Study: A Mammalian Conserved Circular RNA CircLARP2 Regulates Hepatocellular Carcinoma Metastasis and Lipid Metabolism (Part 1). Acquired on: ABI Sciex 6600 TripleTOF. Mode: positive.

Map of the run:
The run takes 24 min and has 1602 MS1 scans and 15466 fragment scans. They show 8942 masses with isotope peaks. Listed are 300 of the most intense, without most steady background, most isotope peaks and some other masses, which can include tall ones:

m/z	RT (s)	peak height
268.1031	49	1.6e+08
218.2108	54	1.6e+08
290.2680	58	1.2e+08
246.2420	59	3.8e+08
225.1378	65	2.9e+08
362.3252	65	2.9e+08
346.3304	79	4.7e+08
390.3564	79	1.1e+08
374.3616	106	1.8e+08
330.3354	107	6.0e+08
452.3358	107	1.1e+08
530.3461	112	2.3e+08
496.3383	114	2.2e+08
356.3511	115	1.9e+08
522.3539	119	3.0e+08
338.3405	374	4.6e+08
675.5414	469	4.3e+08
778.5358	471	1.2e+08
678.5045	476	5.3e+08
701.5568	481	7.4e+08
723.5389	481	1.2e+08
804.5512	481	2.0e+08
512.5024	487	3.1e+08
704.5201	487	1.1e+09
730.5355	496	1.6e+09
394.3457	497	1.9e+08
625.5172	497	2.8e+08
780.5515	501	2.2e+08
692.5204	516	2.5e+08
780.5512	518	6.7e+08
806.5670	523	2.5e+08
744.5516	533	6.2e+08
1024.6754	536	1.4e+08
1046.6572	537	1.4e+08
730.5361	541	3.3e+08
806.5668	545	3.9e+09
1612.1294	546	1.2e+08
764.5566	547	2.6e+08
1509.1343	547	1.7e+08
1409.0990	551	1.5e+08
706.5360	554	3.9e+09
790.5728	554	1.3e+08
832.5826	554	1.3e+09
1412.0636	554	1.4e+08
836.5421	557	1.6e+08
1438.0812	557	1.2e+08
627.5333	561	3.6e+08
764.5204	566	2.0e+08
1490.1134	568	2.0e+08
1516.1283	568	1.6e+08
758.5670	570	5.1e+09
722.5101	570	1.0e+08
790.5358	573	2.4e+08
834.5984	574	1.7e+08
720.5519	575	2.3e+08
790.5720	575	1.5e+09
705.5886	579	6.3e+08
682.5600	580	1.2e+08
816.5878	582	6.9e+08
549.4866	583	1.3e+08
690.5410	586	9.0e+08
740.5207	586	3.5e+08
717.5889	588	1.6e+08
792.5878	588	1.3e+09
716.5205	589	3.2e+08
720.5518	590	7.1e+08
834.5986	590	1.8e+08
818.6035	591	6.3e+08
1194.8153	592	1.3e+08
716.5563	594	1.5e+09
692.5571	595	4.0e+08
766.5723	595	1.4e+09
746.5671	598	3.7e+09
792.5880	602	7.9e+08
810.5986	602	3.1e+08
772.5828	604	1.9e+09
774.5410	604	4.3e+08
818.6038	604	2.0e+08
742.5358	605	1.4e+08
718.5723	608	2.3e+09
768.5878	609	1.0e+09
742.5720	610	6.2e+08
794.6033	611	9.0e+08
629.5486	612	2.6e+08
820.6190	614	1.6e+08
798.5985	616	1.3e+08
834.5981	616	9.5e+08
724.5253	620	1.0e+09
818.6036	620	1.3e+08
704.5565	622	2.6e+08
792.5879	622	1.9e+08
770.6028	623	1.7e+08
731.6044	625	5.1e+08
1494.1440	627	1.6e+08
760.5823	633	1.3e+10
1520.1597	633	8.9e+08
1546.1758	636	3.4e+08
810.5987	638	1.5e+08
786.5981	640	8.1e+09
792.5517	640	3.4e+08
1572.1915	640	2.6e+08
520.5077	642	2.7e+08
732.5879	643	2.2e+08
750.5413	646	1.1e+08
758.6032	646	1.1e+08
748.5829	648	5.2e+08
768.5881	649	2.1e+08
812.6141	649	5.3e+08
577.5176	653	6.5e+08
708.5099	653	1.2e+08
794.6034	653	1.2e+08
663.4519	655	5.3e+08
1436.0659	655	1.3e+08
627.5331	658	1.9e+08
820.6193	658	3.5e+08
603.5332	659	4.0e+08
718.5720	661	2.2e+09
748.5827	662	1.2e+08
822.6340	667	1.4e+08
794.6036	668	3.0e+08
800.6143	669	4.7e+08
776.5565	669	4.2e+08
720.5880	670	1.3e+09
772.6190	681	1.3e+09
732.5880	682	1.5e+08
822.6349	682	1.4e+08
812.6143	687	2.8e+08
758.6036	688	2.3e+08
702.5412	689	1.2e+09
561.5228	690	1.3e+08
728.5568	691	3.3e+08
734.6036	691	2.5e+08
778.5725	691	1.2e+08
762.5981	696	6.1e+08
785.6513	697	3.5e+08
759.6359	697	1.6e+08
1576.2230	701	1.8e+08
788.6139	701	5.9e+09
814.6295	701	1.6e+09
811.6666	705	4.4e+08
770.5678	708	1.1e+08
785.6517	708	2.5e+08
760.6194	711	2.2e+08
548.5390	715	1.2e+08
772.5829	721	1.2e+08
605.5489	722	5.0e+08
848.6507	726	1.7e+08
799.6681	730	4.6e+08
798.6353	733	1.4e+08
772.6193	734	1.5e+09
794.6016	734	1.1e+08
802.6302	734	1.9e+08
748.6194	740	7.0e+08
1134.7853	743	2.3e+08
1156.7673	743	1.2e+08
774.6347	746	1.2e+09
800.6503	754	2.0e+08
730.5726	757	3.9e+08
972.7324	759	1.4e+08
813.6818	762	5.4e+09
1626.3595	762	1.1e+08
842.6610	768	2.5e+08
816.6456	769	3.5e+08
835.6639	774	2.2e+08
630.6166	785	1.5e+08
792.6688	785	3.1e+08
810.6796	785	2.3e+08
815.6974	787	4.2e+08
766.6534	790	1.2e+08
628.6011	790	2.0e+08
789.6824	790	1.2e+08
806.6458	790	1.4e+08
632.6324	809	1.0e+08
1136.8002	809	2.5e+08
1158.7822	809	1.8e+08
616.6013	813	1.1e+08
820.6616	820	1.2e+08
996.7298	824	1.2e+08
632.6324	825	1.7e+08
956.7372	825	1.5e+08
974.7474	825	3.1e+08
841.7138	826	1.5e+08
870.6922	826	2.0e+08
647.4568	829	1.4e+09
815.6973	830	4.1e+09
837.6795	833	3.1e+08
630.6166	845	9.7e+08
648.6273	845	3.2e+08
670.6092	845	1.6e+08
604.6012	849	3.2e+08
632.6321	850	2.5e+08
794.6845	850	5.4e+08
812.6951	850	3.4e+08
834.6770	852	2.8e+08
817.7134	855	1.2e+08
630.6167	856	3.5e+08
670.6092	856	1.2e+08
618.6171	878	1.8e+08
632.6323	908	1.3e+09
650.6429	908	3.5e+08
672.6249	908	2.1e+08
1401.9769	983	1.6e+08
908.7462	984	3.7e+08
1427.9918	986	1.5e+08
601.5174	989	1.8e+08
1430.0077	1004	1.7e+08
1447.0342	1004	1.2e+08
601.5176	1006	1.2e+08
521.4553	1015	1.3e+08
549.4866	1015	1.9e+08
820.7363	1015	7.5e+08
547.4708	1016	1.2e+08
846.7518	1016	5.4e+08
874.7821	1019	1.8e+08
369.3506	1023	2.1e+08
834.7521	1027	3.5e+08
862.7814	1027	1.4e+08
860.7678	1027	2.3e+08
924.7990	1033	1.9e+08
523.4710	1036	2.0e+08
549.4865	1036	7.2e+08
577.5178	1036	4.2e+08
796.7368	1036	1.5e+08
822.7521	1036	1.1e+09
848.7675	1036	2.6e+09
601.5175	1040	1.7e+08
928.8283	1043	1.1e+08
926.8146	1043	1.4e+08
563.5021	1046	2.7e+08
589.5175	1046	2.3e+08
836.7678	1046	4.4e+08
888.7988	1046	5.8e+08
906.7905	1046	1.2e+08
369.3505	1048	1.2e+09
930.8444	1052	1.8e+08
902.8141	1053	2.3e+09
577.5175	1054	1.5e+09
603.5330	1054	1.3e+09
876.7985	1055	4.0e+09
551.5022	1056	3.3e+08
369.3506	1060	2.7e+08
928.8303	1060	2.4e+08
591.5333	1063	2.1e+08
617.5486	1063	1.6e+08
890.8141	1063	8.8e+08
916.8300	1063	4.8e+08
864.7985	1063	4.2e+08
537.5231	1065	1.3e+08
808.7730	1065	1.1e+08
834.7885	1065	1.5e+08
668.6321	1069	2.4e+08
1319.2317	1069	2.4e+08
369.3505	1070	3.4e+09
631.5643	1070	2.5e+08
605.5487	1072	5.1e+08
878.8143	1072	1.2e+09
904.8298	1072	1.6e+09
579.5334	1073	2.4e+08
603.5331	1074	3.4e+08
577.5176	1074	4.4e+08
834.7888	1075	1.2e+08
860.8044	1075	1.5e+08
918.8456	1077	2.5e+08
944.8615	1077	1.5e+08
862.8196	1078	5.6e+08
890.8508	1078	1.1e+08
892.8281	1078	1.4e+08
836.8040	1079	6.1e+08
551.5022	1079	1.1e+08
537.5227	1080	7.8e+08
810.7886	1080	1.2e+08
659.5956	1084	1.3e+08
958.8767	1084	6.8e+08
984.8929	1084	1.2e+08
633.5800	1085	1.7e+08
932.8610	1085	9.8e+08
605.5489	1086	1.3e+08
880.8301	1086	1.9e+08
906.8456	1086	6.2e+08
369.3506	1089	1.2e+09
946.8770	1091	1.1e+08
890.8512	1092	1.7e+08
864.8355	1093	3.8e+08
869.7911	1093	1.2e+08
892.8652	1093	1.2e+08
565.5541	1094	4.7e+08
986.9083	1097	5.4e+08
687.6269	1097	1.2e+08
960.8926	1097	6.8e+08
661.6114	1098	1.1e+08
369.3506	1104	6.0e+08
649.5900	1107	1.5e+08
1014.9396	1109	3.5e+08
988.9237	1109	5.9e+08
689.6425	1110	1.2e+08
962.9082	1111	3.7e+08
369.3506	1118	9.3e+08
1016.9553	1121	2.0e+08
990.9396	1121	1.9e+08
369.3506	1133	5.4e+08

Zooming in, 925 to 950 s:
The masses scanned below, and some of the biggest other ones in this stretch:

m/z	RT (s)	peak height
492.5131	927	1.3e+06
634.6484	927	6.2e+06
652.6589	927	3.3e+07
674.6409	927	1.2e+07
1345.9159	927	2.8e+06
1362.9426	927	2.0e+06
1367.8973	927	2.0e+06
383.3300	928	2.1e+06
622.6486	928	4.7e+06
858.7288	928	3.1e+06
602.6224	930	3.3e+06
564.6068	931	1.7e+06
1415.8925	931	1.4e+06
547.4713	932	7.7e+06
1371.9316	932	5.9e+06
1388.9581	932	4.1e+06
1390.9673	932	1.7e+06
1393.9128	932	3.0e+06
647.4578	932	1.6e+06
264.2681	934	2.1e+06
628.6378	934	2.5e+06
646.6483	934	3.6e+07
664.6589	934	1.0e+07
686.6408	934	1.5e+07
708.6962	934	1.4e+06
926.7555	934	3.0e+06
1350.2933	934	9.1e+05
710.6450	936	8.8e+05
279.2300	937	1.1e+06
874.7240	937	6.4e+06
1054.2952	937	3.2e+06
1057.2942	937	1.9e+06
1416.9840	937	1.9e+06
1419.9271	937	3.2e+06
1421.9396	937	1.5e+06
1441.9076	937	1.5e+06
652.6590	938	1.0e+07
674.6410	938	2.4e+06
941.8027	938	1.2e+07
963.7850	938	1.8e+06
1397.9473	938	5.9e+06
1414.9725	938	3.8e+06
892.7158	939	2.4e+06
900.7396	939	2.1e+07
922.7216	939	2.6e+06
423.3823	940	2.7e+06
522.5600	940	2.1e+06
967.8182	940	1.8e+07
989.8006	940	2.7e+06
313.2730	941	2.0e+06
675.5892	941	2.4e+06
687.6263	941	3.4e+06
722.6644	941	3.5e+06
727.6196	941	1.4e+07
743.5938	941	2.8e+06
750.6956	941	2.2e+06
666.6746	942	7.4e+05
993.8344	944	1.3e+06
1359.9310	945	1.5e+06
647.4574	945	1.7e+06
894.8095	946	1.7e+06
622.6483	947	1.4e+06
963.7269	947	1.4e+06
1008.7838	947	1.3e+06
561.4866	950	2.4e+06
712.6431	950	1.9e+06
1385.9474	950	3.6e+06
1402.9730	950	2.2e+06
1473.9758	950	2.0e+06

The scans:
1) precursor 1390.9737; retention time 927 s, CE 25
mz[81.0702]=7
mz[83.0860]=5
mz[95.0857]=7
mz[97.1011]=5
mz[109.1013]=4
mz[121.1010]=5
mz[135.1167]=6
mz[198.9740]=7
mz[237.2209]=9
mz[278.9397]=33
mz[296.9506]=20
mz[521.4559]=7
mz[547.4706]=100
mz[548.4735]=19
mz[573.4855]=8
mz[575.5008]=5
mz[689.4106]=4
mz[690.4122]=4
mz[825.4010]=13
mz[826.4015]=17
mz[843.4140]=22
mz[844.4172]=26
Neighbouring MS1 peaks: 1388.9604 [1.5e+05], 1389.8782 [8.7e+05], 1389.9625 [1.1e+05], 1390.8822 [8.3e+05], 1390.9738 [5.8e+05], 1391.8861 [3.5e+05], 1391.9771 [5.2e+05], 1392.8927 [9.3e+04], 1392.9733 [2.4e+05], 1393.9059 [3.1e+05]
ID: Small ions: 135.1167 C10H15+, 95.0857 C7H11+, 81.0702 C6H9+. No formula scored well. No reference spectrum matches. The spectrum may be mixed.

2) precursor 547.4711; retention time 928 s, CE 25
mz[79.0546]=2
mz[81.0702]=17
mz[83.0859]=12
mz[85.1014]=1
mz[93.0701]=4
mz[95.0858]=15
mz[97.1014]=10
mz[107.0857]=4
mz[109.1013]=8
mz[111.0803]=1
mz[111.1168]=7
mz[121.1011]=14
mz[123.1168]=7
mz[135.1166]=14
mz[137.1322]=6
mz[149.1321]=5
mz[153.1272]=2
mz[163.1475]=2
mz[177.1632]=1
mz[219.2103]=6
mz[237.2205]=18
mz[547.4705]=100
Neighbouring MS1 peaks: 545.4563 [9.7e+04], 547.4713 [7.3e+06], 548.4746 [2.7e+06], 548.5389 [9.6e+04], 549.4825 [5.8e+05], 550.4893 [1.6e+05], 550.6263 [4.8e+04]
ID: Ion formula probably C35H63O4+.
Annotated peaks:
79.0546 C6H7+
81.0702 C6H9+
83.0859 C6H11+
85.1014 C6H13+
93.0701 C7H9+
95.0858 C7H11+
97.1014 C7H13+
107.0857 C8H11+
109.1013 C8H13+
111.0803 C7H11O+
111.1168 C8H15+
121.1011 C9H13+
123.1168 C9H15+
135.1166 C10H15+
137.1322 C10H17+
149.1321 C11H17+
153.1272 C10H17O+
163.1475 C12H19+
177.1632 C13H21+
219.2103 C16H27+
237.2205 C16H29O+
547.4705 C35H63O4+ (precursor)

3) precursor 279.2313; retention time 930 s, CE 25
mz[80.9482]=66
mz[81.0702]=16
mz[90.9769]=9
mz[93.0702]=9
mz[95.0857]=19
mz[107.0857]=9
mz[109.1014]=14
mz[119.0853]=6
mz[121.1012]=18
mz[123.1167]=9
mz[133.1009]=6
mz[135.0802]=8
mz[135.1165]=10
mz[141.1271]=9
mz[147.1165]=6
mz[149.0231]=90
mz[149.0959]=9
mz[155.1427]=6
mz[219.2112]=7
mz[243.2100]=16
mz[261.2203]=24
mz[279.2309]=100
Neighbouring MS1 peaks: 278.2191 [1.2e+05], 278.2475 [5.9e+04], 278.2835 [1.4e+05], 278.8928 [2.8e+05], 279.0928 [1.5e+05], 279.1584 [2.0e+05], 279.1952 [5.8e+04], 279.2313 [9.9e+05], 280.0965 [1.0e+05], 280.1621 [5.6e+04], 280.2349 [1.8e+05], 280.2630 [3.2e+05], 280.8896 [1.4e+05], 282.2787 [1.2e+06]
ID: Composition C18H31O2+; not identified further.

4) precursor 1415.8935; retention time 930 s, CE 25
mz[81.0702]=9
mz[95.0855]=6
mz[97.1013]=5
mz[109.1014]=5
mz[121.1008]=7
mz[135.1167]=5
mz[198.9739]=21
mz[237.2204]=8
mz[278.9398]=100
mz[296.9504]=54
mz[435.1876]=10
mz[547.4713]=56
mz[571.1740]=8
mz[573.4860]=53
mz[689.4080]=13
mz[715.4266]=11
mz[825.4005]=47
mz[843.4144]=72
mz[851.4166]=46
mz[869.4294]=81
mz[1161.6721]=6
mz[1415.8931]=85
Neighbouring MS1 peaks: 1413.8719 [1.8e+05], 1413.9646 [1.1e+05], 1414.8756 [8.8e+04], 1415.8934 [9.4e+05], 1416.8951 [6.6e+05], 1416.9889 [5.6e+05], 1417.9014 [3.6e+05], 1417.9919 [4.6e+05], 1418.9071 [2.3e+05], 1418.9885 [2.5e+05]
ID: Small ions: 121.1008 C9H13+, 109.1014 C8H13+, 97.1013 C7H13+, 95.0855 C7H11+, 81.0702 C6H9+. No formula scored well. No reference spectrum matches.

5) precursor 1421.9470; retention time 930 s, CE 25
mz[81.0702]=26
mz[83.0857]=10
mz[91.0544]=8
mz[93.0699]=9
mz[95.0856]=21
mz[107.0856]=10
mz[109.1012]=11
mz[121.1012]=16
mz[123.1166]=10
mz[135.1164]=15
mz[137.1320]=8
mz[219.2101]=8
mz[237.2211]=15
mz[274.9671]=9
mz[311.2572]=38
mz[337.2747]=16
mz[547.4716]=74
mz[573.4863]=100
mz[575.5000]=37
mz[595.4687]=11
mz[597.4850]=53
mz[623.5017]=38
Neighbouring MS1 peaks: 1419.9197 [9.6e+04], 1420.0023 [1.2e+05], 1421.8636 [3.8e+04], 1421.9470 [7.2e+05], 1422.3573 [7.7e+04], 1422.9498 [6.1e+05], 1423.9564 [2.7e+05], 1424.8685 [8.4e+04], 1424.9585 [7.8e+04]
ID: Small ions: 135.1164 C10H15+, 123.1166 C9H15+, 121.1012 C9H13+, 109.1012 C8H13+, 107.0856 C8H11+, 95.0856 C7H11+, 93.0699 C7H9+, 91.0544 C7H7+, 83.0857 C6H11+, 81.0702 C6H9+. No formula scored well. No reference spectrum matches.

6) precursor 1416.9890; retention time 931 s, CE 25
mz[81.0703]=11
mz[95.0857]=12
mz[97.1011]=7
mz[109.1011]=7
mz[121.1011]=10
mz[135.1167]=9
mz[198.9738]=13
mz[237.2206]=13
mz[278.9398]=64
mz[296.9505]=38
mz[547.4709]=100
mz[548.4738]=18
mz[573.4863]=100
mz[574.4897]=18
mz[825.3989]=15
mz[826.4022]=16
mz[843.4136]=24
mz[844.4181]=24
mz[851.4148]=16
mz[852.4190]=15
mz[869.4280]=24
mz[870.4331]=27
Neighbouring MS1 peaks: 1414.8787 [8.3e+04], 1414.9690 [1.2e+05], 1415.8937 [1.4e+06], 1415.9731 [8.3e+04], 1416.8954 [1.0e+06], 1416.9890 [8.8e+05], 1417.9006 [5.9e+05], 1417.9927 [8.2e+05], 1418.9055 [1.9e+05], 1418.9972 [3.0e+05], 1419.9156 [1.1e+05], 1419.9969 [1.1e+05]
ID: Small ions: 135.1167 C10H15+, 121.1011 C9H13+, 109.1011 C8H13+, 97.1011 C7H13+, 95.0857 C7H11+, 81.0703 C6H9+. No formula scored well. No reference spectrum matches. The spectrum may be mixed.

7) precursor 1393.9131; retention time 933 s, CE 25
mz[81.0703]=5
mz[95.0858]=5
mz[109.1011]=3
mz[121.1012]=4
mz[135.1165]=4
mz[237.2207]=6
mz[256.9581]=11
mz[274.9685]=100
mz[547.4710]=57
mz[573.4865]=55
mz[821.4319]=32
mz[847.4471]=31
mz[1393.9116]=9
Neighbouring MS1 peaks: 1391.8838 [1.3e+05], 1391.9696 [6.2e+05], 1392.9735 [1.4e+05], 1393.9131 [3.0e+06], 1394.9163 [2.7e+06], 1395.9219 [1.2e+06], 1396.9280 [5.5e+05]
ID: Tentatively the lipid CL 66:5 (C75H136O17P2, [M+Na]+). Some main peaks are unassigned, so the spectrum may be mixed.

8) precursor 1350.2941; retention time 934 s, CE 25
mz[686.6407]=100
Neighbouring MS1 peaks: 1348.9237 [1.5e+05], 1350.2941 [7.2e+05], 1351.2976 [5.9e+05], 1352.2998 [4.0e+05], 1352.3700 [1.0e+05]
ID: Ion formula probably C86H170N2NaO6+. Another ion of the same compound would help confirm this. Some main peaks are unassigned, so the spectrum may be mixed.

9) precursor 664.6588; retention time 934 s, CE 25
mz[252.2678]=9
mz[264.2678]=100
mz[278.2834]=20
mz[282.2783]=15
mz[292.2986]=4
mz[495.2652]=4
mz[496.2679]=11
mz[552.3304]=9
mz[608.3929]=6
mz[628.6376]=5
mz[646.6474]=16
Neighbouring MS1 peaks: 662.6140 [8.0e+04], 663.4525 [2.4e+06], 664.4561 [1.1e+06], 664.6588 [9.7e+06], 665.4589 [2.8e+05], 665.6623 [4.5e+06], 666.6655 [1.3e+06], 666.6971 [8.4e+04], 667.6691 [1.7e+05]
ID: Lipid: Cer 18:1;O2/25:0 (C43H85NO3, [M+H]+). Double-bond positions are not determined.
Annotated peaks:
252.2678 C17H34N+
264.2678 C18H34N+
278.2834 C19H36N+
282.2783 C18H36NO+
628.6376 C43H82NO+ (2 H2O lost)

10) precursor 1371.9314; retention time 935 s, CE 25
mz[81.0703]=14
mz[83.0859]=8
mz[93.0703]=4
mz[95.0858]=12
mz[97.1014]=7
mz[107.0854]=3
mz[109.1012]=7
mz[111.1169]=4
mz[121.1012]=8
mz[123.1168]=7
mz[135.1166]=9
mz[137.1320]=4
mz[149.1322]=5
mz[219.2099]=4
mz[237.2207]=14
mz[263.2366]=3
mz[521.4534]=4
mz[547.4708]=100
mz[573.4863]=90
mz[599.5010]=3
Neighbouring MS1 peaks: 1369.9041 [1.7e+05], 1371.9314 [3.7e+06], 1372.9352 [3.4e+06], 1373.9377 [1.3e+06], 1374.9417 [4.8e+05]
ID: Comes out with scan 7, and the two masses fit one molecule, C75H136O17P2, as [M+Na]+ there and [M+H]+ here. The ion is then C75H137O17P2+.

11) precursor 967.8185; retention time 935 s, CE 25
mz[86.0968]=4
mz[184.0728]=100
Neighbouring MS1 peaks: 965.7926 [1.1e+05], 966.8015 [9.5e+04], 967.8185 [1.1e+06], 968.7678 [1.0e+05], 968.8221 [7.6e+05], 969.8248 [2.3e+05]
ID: Ion formula probably C57H112N2O7P+.
Annotated peaks:
184.0728 C5H15NO4P+

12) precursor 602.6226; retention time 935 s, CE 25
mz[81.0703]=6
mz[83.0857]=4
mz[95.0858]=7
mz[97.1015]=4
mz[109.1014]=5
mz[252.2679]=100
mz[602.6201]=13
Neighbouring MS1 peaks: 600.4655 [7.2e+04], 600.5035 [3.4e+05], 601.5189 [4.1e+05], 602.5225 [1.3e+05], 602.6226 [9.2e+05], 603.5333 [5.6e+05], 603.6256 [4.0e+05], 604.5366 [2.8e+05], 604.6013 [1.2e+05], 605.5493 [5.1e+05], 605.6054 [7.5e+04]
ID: Ion formula probably C41H80NO+. Another ion of the same compound would help confirm this.
Annotated peaks:
81.0703 C6H9+
83.0857 C6H11+
95.0858 C7H11+
97.1015 C7H13+
109.1014 C8H13+
252.2679 C17H34N+
602.6201 C41H80NO+ (precursor)

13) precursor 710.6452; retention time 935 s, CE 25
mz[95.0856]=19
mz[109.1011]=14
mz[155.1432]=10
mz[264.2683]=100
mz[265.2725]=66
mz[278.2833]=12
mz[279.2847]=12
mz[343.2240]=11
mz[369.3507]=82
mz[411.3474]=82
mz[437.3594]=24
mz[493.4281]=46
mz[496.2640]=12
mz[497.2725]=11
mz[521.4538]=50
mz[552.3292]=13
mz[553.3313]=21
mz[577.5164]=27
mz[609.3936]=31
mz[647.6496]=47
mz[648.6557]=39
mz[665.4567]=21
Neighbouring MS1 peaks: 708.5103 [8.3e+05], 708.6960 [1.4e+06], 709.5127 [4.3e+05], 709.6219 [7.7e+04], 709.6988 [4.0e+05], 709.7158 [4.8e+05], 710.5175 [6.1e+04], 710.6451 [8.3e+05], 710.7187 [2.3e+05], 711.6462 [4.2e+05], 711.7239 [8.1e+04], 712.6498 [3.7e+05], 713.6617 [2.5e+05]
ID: Small ions: 155.1432 C10H19O+, 109.1011 C8H13+, 95.0856 C7H11+. No formula scored well. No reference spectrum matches.

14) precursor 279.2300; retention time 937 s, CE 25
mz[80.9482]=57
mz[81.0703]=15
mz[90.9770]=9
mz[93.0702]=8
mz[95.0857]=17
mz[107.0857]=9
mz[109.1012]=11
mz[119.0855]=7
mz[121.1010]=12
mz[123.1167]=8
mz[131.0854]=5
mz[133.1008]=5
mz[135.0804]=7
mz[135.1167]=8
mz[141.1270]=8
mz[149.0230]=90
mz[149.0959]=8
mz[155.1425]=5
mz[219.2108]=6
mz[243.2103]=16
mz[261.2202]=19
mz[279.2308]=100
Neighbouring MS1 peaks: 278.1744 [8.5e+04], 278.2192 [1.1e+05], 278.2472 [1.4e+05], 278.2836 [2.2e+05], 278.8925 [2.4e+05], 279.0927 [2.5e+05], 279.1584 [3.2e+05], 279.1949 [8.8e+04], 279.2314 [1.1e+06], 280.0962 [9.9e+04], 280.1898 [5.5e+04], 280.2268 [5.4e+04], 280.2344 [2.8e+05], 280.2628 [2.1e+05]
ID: Composition C18H31O2+; not identified further.

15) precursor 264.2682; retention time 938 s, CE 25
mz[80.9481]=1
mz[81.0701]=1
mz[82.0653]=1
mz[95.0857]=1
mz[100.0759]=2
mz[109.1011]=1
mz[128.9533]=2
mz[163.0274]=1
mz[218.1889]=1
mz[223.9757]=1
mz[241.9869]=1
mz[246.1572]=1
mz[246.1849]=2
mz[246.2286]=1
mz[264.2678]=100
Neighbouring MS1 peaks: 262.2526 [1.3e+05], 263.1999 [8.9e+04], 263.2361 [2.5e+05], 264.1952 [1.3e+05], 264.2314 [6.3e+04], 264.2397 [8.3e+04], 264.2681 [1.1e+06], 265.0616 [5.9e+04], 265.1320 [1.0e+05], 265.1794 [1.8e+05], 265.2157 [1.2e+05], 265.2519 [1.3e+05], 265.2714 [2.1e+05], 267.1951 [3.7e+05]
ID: Comes out with scan 9, which has this ion among its fragments, so it may be a piece formed before the scan. Without that clue: Composition C18H34N+; not identified further. Another ion of the same compound would help confirm this.

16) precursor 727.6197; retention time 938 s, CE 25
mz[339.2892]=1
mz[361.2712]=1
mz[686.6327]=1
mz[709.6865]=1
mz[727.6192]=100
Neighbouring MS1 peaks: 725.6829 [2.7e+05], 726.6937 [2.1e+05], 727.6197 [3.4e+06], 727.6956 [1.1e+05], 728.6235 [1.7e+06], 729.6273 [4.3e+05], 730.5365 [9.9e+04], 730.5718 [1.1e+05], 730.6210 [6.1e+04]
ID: Ion formula probably C45H84NaO5+. A better scan would help confirm this.

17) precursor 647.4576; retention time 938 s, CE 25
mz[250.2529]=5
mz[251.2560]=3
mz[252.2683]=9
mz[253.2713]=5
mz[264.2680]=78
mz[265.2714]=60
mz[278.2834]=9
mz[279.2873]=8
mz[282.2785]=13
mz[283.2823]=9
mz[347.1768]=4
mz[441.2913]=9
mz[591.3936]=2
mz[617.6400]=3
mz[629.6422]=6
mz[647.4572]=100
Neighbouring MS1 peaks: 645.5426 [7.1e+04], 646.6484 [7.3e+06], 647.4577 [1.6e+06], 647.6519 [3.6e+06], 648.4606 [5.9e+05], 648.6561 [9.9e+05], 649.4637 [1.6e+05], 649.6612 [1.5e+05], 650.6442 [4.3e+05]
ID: Composition C42H64O3P+; not identified further. A better scan would help confirm this. Some main peaks are unassigned, so the spectrum may be mixed. The spectrum may be mixed.

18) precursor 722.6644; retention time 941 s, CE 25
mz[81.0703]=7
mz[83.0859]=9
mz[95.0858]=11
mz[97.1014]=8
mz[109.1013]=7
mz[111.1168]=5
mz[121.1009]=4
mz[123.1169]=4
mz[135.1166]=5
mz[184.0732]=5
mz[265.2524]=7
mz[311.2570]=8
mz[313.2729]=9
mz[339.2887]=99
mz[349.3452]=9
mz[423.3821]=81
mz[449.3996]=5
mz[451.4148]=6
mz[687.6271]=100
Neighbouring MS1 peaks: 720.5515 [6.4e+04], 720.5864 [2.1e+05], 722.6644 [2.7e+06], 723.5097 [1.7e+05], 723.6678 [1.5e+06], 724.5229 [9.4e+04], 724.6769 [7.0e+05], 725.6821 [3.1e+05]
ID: Appears at about the same time as scan 16, and together they fit one molecule, C45H84O5, as [M+Na]+ there and [M+NH4]+ here. diacylglycerol; DG 18:1_24:1; C45H84O5; [M+NH4]+. Double-bond positions are not determined.
Annotated peaks:
81.0703 C6H9+
83.0859 C6H11+
95.0858 C7H11+
97.1014 C7H13+
109.1013 C8H13+
111.1168 C8H15+
121.1009 C9H13+
123.1169 C9H15+
135.1166 C10H15+
265.2524 C18H33O+
313.2729 C19H37O3+
339.2887 C21H39O3+
423.3821 C27H51O3+
449.3996 C29H53O3+
451.4148 C29H55O3+
687.6271 C45H83O4+ (H2O + NH3 lost)

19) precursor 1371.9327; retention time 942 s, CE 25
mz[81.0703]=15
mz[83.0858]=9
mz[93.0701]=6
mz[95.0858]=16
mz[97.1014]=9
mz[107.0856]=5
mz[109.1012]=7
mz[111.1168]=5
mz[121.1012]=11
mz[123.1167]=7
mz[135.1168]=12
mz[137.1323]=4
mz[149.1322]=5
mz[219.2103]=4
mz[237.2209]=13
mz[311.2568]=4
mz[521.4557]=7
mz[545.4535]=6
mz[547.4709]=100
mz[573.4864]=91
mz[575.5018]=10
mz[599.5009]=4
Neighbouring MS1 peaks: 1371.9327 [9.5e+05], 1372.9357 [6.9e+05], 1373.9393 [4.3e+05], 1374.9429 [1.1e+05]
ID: Elutes with scan 7, and together they fit one molecule, C75H136O17P2, as [M+Na]+ there and [M+H]+ here. So this ion is probably C75H137O17P2+.

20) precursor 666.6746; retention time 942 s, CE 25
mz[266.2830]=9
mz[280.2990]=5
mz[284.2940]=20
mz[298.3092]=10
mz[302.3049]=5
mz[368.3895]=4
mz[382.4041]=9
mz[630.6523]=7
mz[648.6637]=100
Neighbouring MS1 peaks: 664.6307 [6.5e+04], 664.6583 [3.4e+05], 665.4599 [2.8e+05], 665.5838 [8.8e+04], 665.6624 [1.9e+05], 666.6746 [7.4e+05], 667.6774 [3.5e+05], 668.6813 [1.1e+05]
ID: Tentatively the lipid Cer 43:0;O2 (C43H87NO3, [M+H]+).
Annotated peaks:
280.2990 C19H38N+
284.2940 C18H38NO+
302.3049 C18H40NO2+
382.4041 C25H52NO+
648.6637 C43H86NO2+ (H2O lost)

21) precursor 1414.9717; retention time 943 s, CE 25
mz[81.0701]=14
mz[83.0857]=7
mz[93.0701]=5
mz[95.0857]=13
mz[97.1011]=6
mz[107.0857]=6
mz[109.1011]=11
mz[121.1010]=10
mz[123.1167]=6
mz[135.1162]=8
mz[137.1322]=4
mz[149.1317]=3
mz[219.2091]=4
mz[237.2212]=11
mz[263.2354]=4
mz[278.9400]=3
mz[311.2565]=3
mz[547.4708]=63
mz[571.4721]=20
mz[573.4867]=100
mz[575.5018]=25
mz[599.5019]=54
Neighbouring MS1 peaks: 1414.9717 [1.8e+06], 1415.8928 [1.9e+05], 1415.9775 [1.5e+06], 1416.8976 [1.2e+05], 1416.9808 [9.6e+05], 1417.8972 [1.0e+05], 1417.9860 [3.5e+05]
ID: Ion formula probably C77H142NO17P2+. Some main peaks are unassigned, so the spectrum may be mixed.

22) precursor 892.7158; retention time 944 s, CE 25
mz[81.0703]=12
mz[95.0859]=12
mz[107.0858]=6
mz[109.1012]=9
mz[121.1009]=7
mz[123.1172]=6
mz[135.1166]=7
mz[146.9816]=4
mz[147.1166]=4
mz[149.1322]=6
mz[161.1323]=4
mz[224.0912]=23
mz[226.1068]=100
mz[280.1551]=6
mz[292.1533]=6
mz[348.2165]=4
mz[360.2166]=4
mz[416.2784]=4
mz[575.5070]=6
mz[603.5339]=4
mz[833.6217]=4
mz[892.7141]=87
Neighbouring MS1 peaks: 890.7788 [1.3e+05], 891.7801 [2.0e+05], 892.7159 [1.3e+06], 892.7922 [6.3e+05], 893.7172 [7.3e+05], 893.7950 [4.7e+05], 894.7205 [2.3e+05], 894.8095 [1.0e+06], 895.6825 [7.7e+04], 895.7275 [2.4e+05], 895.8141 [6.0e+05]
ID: Small ions: 149.1322 C11H17+, 135.1166 C10H15+, 123.1172 C9H15+, 121.1009 C9H13+, 109.1012 C8H13+, 107.0858 C8H11+, 95.0859 C7H11+, 81.0703 C6H9+. No formula scored well. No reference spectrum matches.

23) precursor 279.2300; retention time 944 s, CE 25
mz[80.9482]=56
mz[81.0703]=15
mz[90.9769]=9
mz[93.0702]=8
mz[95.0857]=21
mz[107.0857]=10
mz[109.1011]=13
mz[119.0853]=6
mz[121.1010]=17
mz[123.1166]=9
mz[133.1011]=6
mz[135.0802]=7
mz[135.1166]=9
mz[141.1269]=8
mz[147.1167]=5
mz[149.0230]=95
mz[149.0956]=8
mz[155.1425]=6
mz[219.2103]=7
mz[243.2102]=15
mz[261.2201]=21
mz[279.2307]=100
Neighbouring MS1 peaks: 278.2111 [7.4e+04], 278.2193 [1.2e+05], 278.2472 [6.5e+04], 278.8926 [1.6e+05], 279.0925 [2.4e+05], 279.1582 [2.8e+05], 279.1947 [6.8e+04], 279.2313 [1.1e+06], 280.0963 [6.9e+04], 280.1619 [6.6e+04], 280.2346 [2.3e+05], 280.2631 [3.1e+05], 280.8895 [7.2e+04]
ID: Composition C18H31O2+; not identified further.

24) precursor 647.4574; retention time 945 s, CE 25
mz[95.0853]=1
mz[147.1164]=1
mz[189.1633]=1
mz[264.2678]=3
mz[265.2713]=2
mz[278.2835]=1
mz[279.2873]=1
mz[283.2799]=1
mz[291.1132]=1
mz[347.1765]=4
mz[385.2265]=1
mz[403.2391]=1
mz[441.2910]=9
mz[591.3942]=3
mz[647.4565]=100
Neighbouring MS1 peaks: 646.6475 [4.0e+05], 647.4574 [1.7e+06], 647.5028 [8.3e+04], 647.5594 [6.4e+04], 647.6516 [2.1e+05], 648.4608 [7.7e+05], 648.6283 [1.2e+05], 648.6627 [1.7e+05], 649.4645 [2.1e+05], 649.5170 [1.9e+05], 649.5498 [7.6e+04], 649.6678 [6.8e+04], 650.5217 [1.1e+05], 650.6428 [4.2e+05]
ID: C42H64O3P+; most likely C42H63O3P as [M+H]+. No structure assigned.
Annotated peaks:
95.0853 C7H11+
147.1164 C11H15+
189.1633 C14H21+
347.1765 C20H28O3P+
403.2391 C24H36O3P+
647.4565 C42H64O3P+ (precursor)

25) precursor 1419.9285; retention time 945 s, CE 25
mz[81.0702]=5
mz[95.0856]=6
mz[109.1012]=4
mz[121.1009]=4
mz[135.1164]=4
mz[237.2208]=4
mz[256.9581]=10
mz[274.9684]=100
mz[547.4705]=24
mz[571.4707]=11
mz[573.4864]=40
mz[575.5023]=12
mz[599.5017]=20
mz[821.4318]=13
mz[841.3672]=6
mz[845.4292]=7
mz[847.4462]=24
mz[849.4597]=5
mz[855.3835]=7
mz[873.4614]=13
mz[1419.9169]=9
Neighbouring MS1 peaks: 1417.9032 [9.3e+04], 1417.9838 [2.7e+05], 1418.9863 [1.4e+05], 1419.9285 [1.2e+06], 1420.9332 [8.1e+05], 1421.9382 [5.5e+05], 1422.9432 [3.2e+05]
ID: Elutes with scan 21, and together they fit one molecule, C77H138O17P2, as [M+NH4]+ there and [M+Na]+ here. The ion is then C77H138NaO17P2+.

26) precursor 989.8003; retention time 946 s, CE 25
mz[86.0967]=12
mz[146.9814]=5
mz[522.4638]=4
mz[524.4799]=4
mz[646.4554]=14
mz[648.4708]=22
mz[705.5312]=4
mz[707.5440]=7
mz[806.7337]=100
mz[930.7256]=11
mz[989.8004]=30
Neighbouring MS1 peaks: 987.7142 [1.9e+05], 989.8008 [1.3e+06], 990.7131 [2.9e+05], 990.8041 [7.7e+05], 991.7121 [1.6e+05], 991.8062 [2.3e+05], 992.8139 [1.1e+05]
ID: Composition C57H111N2NaO7P+; not identified further.

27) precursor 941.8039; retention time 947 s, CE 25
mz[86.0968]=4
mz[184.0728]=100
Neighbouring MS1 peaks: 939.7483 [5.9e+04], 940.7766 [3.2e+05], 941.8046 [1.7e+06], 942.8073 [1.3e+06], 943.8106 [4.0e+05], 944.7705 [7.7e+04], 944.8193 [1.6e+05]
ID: Ion formula probably C55H110N2O7P+.
Annotated peaks:
184.0728 C5H15NO4P+

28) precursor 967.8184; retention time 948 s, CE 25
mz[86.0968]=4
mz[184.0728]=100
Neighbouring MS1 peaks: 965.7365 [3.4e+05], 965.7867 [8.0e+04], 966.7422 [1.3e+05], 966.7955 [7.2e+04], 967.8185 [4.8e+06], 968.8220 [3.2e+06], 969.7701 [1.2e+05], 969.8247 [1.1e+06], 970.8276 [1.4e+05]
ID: Ion formula probably C57H112N2O7P+.
Annotated peaks:
86.0968 C5H12N+
184.0728 C5H15NO4P+

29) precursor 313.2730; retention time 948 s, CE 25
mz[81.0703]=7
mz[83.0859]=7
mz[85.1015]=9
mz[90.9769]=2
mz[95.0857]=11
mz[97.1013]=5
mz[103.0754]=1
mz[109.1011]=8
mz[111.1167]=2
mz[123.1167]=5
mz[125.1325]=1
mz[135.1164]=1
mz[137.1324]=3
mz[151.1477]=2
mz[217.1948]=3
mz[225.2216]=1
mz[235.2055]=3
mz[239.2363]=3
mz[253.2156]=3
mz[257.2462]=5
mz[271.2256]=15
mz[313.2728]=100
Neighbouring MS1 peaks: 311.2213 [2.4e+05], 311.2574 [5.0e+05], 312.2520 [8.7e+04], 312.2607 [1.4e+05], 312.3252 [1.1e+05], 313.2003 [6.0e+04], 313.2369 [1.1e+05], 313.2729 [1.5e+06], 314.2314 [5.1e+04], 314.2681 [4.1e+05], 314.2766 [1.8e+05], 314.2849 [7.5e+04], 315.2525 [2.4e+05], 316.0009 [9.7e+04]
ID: Composition C19H37O3+; not identified further. Possibly formed in the source.
Annotated peaks:
81.0703 C6H9+
83.0859 C6H11+
85.1015 C6H13+
95.0857 C7H11+
97.1013 C7H13+
103.0754 C5H11O2+
109.1011 C8H13+
111.1167 C8H15+
123.1167 C9H15+ (C10H22O3 lost)
125.1325 C9H17+ (C10H20O3 lost)
135.1164 C10H15+
137.1324 C10H17+ (C9H20O3 lost)
151.1477 C11H19+ (C8H18O3 lost)
217.1948 C16H25+
225.2216 C15H29O+ (C4H8O2 lost)
235.2055 C16H27O+
239.2363 C16H31O+ (C3H6O2 lost)
253.2156 C16H29O2+ (C3H8O lost)
313.2728 C19H37O3+ (precursor)

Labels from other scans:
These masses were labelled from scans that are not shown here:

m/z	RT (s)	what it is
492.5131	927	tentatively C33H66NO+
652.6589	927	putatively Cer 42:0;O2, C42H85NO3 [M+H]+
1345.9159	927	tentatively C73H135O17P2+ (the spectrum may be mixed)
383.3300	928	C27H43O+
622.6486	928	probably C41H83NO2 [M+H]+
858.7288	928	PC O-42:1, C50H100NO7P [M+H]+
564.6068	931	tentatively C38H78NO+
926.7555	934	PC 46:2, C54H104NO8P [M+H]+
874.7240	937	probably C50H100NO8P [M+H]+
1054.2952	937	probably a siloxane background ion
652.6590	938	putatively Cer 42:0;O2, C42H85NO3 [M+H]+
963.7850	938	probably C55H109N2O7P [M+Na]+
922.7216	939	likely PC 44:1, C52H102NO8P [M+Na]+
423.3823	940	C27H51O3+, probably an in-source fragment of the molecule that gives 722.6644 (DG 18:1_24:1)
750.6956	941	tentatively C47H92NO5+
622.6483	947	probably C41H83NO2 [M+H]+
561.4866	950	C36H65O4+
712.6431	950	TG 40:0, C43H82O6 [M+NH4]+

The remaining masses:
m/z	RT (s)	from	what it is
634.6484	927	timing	probably [M+H-H2O]+ of the molecule that gives 652.6589 (putatively Cer 42:0;O2)
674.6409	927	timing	probably [M+Na]+ of the molecule that gives 652.6589 (putatively Cer 42:0;O2)
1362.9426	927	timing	probably [M+NH4]+ of the molecule that gives 1345.9159 (tentatively C73H134O17P2)
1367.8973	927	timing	probably [M+Na]+ of the molecule that gives 1345.9159 (tentatively C73H134O17P2)
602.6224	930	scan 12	tentatively C41H80NO+
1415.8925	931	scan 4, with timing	probably [M+2Na-H]+ of the molecule that gives 1393.9128 (tentatively CL 66:5)
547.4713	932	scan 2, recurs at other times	tentatively C35H63O4+ (perhaps background, or a peak's tail)
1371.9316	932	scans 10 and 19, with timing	probably [M+H]+ of the molecule that gives 1393.9128 (tentatively CL 66:5)
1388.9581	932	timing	probably [M+NH4]+ of the molecule that gives 1393.9128 (tentatively CL 66:5)
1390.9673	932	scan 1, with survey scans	probably an isotope peak of 1388.9581
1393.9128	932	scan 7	tentatively CL 66:5, C75H136O17P2 [M+Na]+ (the spectrum may be mixed)
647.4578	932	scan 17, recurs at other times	probably C42H64O3P+ (the spectrum may be mixed) (perhaps background, or a peak's tail)
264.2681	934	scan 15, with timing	C18H34N+, probably an in-source fragment of the molecule that gives 664.6589 (Cer 18:1;O2/25:0)
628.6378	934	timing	probably [M+H-2H2O]+ of the molecule that gives 664.6589 (Cer 18:1;O2/25:0)
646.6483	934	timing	probably [M+H-H2O]+ of the molecule that gives 664.6589 (Cer 18:1;O2/25:0)
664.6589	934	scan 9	Cer 18:1;O2/25:0, C43H85NO3 [M+H]+
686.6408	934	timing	probably [M+Na]+ of the molecule that gives 664.6589 (Cer 18:1;O2/25:0)
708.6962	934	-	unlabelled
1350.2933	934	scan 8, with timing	probably [2M+Na]+ of the molecule that gives 664.6589 (Cer 18:1;O2/25:0)
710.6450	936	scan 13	unlabelled
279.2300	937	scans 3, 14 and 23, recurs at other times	probably C18H31O2+ (perhaps background, or a peak's tail)
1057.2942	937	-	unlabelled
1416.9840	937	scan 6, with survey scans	probably an isotope peak of 1414.9725
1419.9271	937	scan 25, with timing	probably [M+Na]+ of the molecule that gives 1414.9725 (tentatively C77H138O17P2)
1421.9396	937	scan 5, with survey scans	probably an isotope peak of 1419.9271
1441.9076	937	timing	probably [M+2Na-H]+ of the molecule that gives 1414.9725 (tentatively C77H138O17P2)
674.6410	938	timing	probably [M+Na]+ of the molecule that gives 652.6590 (putatively Cer 42:0;O2)
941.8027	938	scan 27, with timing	probably [M+H]+ of the molecule that gives 963.7850 (C55H109N2O7P)
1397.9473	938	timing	probably [M+H]+ of the molecule that gives 1414.9725 (tentatively C77H138O17P2)
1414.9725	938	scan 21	tentatively C77H142NO17P2+ (the spectrum may be mixed), which with 1397.9473, 1419.9271 and 1441.9076 fits [M+NH4]+ of C77H138O17P2
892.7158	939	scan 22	unlabelled
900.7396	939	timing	probably [M+H]+ of the molecule that gives 922.7216 (likely PC 44:1)
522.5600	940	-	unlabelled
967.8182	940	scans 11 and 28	tentatively C57H112N2O7P+
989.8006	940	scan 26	probably C57H111N2NaO7P+
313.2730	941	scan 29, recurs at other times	C19H37O3+ (perhaps background, or a peak's tail)
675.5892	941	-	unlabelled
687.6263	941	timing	probably [M+H-H2O]+ of the molecule that gives 722.6644 (DG 18:1_24:1)
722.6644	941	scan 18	DG 18:1_24:1, C45H84O5 [M+NH4]+
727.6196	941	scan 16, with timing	probably [M+Na]+ of the molecule that gives 722.6644 (DG 18:1_24:1)
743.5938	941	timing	probably [M+K]+ of the molecule that gives 722.6644 (DG 18:1_24:1)
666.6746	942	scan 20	tentatively Cer 43:0;O2, C43H87NO3 [M+H]+
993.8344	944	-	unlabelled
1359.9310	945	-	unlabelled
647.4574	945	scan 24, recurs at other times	probably C42H63O3P [M+H]+ (perhaps background, or a peak's tail)
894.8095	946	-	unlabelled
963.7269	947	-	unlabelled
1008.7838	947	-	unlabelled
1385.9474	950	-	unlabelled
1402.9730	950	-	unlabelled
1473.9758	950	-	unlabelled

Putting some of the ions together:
- At 927 s, 3 masses probably come from one molecule, putatively Cer 42:0;O2 (C42H85NO3): 652.6589 [M+H]+, 674.6409 [M+Na]+ and 634.6484 [M+H-H2O]+.
- At 927 s, 3 masses probably come from one molecule, C73H134O17P2: 1345.9159 [M+H]+, 1367.8973 [M+Na]+ and 1362.9426 [M+NH4]+.
- At 932 s, 4 masses probably come from one molecule, tentatively CL 66:5 (C75H136O17P2): 1393.9128 [M+Na]+, 1371.9316 [M+H]+, 1388.9581 [M+NH4]+ and 1415.8925 [M+2Na-H]+.
- At 934 s, 6 masses probably come from one molecule, Cer 18:1;O2/25:0 (C43H85NO3): 664.6589 [M+H]+, 686.6408 [M+Na]+, 646.6483 [M+H-H2O]+, 628.6378 [M+H-2H2O]+, 1350.2933 [2M+Na]+ and 264.2681 fragment.
- At 938 s, 2 masses probably come from one molecule, putatively Cer 42:0;O2 (C42H85NO3): 652.6590 [M+H]+ and 674.6410 [M+Na]+.
- At 938 s, 2 masses probably come from one molecule, C55H109N2O7P: 963.7850 [M+Na]+ and 941.8027 [M+H]+.
- At 938 s, 4 masses probably come from one molecule, C77H138O17P2: 1414.9725 [M+NH4]+, 1397.9473 [M+H]+, 1419.9271 [M+Na]+ and 1441.9076 [M+2Na-H]+.
- At 939 s, 2 masses probably come from one molecule, likely PC 44:1 (C52H102NO8P): 922.7216 [M+Na]+ and 900.7396 [M+H]+.
- At 941 s, 5 masses probably come from one molecule, DG 18:1_24:1 (C45H84O5): 722.6644 [M+NH4]+, 727.6196 [M+Na]+, 743.5938 [M+K]+, 687.6263 [M+H-H2O]+ and 423.3823 fragment.